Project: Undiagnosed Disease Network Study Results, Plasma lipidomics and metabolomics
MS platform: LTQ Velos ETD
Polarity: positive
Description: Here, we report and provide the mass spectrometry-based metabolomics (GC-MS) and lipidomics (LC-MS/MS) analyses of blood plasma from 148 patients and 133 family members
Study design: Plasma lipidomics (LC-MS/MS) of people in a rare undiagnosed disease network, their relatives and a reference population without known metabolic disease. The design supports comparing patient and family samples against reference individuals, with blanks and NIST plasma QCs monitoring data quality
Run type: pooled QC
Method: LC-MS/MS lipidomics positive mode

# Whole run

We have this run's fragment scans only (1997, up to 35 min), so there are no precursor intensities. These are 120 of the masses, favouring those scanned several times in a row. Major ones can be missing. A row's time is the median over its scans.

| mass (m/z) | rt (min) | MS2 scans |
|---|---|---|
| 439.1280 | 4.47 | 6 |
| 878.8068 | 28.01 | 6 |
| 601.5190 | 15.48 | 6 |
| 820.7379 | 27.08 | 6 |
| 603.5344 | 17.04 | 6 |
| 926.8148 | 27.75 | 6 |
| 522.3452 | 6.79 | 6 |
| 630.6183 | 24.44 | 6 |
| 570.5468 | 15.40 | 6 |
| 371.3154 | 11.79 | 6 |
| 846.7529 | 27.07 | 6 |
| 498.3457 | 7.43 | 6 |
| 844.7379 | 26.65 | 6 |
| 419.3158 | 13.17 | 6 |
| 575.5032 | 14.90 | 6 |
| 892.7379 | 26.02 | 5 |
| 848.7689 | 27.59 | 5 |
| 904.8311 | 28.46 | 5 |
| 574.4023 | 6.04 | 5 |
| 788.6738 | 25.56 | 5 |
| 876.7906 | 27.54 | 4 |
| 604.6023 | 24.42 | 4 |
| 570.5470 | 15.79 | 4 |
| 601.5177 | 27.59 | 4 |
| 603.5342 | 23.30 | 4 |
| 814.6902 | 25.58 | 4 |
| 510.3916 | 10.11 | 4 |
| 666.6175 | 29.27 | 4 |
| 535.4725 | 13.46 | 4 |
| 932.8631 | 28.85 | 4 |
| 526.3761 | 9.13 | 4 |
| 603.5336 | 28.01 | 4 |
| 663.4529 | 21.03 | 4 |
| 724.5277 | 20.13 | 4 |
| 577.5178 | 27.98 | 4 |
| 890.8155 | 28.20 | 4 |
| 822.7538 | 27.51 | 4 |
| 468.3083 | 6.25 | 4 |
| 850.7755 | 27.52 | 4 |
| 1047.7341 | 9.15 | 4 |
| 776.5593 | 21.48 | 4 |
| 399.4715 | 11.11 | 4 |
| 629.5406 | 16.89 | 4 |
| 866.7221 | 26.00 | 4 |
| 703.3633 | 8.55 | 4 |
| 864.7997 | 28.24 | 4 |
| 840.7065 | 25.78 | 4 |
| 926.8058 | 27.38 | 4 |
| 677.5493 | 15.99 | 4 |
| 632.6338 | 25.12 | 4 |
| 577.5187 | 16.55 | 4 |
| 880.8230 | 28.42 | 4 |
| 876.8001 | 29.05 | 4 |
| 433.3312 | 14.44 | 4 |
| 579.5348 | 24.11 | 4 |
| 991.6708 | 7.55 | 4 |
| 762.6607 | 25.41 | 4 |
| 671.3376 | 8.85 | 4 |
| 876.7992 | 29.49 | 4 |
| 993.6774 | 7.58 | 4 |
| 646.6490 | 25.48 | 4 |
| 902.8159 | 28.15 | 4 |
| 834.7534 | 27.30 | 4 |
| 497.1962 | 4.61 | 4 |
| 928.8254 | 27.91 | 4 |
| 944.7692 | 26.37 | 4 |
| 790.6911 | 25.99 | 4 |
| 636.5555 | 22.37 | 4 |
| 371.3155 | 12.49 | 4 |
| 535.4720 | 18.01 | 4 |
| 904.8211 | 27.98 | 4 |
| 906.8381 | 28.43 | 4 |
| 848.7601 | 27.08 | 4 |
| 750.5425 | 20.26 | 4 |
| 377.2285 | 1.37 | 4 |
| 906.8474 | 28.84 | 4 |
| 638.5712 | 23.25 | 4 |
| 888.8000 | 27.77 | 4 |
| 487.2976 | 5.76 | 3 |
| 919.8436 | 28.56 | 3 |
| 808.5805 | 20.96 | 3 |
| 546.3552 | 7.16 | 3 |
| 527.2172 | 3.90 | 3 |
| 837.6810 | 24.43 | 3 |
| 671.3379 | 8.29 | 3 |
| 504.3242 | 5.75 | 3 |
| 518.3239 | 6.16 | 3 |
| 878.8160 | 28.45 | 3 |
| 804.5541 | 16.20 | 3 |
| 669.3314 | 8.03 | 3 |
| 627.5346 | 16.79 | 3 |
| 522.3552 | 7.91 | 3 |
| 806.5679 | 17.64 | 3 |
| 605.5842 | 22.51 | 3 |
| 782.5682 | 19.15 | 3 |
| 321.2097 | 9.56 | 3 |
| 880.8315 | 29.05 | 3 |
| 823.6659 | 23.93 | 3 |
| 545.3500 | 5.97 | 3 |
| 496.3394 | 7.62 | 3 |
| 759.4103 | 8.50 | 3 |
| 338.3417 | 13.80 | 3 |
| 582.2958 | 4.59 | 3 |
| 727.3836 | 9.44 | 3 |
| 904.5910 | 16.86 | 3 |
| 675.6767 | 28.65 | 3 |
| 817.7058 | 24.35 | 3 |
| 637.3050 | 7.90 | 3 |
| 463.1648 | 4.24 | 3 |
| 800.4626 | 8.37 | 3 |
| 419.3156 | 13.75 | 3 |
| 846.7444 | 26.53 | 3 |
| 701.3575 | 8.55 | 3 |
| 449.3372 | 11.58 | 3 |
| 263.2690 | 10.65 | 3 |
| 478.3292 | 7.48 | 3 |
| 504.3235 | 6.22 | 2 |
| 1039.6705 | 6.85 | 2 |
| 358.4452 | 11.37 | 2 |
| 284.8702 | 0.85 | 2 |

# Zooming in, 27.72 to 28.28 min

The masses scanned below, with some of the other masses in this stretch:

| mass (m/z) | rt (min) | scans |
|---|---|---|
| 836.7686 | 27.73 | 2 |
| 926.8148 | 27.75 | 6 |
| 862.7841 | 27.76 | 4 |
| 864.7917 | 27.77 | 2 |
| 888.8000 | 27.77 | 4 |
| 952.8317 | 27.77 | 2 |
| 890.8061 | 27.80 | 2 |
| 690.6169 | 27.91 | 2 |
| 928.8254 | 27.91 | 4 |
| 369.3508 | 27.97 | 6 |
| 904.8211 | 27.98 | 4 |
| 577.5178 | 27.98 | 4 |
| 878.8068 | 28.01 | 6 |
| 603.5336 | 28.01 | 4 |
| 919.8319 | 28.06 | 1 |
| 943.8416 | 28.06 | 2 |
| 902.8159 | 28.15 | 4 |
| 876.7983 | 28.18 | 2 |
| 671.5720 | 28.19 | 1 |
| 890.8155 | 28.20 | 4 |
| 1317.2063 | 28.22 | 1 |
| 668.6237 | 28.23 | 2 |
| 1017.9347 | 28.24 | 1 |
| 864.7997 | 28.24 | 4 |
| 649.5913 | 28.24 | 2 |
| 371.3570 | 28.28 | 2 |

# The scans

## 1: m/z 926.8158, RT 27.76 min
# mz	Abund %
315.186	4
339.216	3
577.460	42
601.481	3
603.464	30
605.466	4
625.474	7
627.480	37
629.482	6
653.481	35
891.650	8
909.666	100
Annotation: Best ion formula, uncertain: C59H108NO6+. Much of the strong signal is not assigned to this ion.

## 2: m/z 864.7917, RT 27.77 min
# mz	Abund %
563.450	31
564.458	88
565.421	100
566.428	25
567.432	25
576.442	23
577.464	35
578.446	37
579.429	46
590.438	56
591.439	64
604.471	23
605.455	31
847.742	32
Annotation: Best ion formula, uncertain: C54H104NO6+. What was isolated is the M+2 isotope of that ion.

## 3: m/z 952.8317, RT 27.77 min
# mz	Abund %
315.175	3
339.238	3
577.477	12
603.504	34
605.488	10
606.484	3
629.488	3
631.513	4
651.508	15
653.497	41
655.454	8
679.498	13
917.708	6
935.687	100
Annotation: Best ion formula, uncertain: C61H110NO6+. Much of the strong signal is not assigned to this ion.

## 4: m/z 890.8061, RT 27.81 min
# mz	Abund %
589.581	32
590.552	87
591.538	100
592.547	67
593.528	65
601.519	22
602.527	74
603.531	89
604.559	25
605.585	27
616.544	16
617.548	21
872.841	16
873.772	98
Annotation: Composition C56H106NO6+; not identified further. What was isolated is the M+2 isotope of that ion.

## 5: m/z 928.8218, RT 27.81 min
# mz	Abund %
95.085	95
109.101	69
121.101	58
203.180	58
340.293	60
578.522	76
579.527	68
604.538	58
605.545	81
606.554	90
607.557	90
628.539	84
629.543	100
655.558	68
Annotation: Composition C59H108NO6+; not identified further. What was isolated is the M+2 isotope of that ion.

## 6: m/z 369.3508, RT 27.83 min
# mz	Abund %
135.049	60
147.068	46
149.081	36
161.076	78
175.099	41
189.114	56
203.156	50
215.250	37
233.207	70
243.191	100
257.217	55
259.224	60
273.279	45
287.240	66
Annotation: Composition C27H45+; not identified further. A better scan would help confirm this. Much of the strong signal is not assigned to this ion.

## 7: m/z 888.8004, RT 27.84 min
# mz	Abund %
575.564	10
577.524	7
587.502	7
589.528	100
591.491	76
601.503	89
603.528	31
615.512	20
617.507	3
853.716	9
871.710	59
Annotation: Best ion formula, uncertain: C56H106NO6+.

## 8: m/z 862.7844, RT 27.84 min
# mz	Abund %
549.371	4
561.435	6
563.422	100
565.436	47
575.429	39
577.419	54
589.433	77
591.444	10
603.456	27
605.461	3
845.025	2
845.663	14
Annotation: Composition C54H104NO6+; not identified further. A better scan would help confirm this. Much of the strong signal is not assigned to this ion.

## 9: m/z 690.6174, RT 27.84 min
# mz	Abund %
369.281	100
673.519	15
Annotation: Best ion formula, uncertain: C47H80NO2+. A better scan would help confirm this.

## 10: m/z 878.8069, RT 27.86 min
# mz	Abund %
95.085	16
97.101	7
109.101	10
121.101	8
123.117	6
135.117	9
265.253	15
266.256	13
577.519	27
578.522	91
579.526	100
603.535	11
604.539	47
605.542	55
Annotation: Best ion formula, uncertain: C55H106NO6+. What was isolated is the M+2 isotope of that ion.

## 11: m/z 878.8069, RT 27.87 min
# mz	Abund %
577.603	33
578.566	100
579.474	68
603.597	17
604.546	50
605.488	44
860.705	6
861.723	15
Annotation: Best ion formula, uncertain: C55H106NO6+. What was isolated is the M+2 isotope of that ion.

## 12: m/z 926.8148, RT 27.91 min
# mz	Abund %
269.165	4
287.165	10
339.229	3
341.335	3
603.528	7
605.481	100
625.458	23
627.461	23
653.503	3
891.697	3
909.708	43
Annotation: Best ion formula, uncertain: C59H108NO6+.

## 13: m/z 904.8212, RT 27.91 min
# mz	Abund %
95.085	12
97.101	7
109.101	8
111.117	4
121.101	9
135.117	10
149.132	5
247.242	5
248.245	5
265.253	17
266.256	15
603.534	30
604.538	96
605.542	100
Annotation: Composition C57H108NO6+; not identified further. What was isolated is the M+2 isotope of that ion.

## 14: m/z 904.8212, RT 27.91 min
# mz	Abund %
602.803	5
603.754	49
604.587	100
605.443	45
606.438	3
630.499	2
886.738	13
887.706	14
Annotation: Best ion formula, uncertain: C57H108NO6+. What was isolated is the M+2 isotope of that ion.

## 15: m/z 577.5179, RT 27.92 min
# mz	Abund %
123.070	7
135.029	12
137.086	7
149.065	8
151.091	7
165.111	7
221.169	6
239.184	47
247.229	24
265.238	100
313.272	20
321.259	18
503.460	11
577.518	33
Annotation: Composition C37H69O4+; not identified further. A better scan would help confirm this. Much of the strong signal is not assigned to this ion.

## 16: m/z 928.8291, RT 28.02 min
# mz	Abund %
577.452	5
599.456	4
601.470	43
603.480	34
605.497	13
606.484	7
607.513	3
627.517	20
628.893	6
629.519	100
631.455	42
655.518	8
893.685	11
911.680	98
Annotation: Best ion formula, uncertain: C59H110NO6+. A better scan would help confirm this.

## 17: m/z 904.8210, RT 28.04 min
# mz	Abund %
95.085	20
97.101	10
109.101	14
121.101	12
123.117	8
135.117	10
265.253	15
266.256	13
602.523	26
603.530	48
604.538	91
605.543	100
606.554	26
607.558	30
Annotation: Composition C57H108NO6+; not identified further. What was isolated is the M+2 isotope of that ion.

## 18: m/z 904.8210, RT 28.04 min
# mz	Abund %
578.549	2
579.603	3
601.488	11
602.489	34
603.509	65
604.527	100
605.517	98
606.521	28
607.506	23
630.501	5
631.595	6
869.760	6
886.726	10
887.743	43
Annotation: Best ion formula, uncertain: C57H108NO6+. What was isolated is the M+2 isotope of that ion.

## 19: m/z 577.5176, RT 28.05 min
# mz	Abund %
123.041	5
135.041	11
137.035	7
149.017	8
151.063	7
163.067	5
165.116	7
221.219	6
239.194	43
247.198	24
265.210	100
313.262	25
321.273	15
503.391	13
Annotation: Best ion formula, uncertain: C37H69O4+. A better scan would help confirm this. Much of the strong signal is not assigned to this ion.

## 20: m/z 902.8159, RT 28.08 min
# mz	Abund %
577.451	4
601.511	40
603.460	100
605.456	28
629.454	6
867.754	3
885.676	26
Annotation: Composition C57H108NO6+; not identified further. A better scan would help confirm this. Much of the strong signal is not assigned to this ion.

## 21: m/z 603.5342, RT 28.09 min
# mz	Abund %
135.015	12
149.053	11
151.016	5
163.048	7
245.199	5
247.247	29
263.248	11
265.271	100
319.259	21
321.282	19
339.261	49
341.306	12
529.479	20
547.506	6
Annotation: Best ion formula, uncertain: C39H71O4+. A better scan would help confirm this. Much of the strong signal is not assigned to this ion.

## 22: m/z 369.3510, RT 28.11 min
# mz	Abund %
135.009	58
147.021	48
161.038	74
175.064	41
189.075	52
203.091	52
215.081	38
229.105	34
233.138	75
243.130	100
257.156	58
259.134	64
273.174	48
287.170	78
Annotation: Composition C27H45+; not identified further. A better scan would help confirm this. Much of the strong signal is not assigned to this ion.

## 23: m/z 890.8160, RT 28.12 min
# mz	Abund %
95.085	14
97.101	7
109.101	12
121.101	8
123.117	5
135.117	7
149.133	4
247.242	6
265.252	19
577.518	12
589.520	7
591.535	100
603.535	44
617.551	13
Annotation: triacylglycerol; TG 53:2; C56H104O6; [M+NH4]+.
Peaks:
617.551 = C40H73O4+
603.535 = C39H71O4+
591.535 = C38H71O4+
589.520 = C38H69O4+
577.518 = C37H69O4+
265.252 = C18H33O+
247.242 = C18H31+
135.117 = C10H15+
123.117 = C9H15+
121.101 = C9H13+
109.101 = C8H13+
97.101 = C7H13+
95.085 = C7H11+

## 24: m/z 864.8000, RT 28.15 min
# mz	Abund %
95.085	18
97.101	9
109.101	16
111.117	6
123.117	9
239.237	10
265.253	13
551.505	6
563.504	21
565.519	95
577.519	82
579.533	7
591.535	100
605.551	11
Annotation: Lipid: TG 51:1 (C54H102O6, [M+NH4]+).
Peaks:
605.551 = C39H73O4+
591.535 = C38H71O4+
579.533 = C37H71O4+
577.519 = C37H69O4+
565.519 = C36H69O4+
563.504 = C36H67O4+
551.505 = C35H67O4+
265.253 = C18H33O+
239.237 = C16H31O+
123.117 = C9H15+
111.117 = C8H15+
109.101 = C8H13+
97.101 = C7H13+
95.085 = C7H11+

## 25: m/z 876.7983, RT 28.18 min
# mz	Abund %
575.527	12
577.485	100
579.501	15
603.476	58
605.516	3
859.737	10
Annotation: Best ion formula, uncertain: C55H106NO6+.
Peaks:
579.501 = C36H67O5+
577.485 = C36H65O5+

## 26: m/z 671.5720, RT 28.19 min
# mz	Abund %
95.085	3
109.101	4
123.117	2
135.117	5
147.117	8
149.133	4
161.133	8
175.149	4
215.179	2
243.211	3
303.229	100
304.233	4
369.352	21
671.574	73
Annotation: A weak lead: CE 18:2, C45H76O2, [M+Na]+.
Peaks:
671.574 = C45H76NaO2+ (precursor)
369.352 = C27H45+
303.229 = C18H32NaO2+
175.149 = C13H19+
161.133 = C12H17+
149.133 = C11H17+
147.117 = C11H15+
135.117 = C10H15+

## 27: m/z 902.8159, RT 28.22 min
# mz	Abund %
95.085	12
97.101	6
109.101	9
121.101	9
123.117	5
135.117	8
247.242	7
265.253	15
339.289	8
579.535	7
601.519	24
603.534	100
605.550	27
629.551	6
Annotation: triacylglycerol; TG 54:3; C57H104O6; [M+NH4]+.
Peaks:
629.551 = C41H73O4+
605.550 = C39H73O4+
603.534 = C39H71O4+
601.519 = C39H69O4+
579.535 = C37H71O4+
339.289 = C21H39O3+
265.253 = C18H33O+
247.242 = C18H31+
135.117 = C10H15+
123.117 = C9H15+
121.101 = C9H13+
109.101 = C8H13+
97.101 = C7H13+
95.085 = C7H11+

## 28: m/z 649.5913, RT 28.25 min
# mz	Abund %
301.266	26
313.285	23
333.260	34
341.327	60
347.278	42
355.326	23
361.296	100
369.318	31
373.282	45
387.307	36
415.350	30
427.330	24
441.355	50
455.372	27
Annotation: Appears at about the same time as scan 26, and together they fit one molecule, C45H76O2, as [M+Na]+ there and [M+H]+ here. The ion is then C45H77O2+.

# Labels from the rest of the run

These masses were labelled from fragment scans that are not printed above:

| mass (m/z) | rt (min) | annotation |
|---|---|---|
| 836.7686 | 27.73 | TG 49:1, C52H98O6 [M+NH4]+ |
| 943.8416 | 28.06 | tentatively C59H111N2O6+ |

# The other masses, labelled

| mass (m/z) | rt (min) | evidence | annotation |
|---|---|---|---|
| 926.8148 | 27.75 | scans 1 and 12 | tentatively C59H108NO6+ (the spectrum may be mixed) |
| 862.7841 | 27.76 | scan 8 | probably C54H104NO6+ (the spectrum may be mixed) |
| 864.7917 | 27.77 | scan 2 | perhaps an isotope peak of C54H104NO6+ |
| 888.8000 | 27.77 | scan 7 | tentatively C56H106NO6+ |
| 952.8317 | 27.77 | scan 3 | tentatively C61H110NO6+ (the spectrum may be mixed) |
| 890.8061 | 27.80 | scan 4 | perhaps an isotope peak of C56H106NO6+ |
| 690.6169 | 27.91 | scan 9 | tentatively C47H80NO2+ |
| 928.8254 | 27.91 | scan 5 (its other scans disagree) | perhaps an isotope peak of C59H108NO6+ |
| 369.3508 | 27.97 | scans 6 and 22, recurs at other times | probably C27H45+ (the spectrum may be mixed) (perhaps background, or a peak's tail) |
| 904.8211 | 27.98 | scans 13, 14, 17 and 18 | perhaps an isotope peak of C57H108NO6+ |
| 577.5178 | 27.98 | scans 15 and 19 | probably C37H69O4+ (the spectrum may be mixed) |
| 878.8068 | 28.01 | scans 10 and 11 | perhaps an isotope peak of C55H106NO6+ |
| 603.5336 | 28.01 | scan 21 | tentatively C39H71O4+ (the spectrum may be mixed) |
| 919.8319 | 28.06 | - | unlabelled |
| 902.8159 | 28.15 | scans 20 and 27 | TG 54:3, C57H104O6 [M+NH4]+ |
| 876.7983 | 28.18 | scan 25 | tentatively C55H106NO6+ |
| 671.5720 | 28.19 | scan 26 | tentatively CE 18:2, C45H76O2 [M+Na]+ |
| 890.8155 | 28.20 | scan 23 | TG 53:2, C56H104O6 [M+NH4]+ |
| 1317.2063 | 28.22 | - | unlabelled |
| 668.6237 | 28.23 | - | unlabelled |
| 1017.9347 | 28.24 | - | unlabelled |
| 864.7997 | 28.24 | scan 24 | TG 51:1, C54H102O6 [M+NH4]+ |
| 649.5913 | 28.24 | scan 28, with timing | probably [M+H]+ of the molecule that gives 671.5720 (tentatively CE 18:2) |
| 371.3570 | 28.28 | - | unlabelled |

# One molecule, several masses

- At 28.19 min, 2 masses probably come from one molecule, tentatively CE 18:2 (C45H76O2): 671.5720 [M+Na]+ and 649.5913 [M+H]+.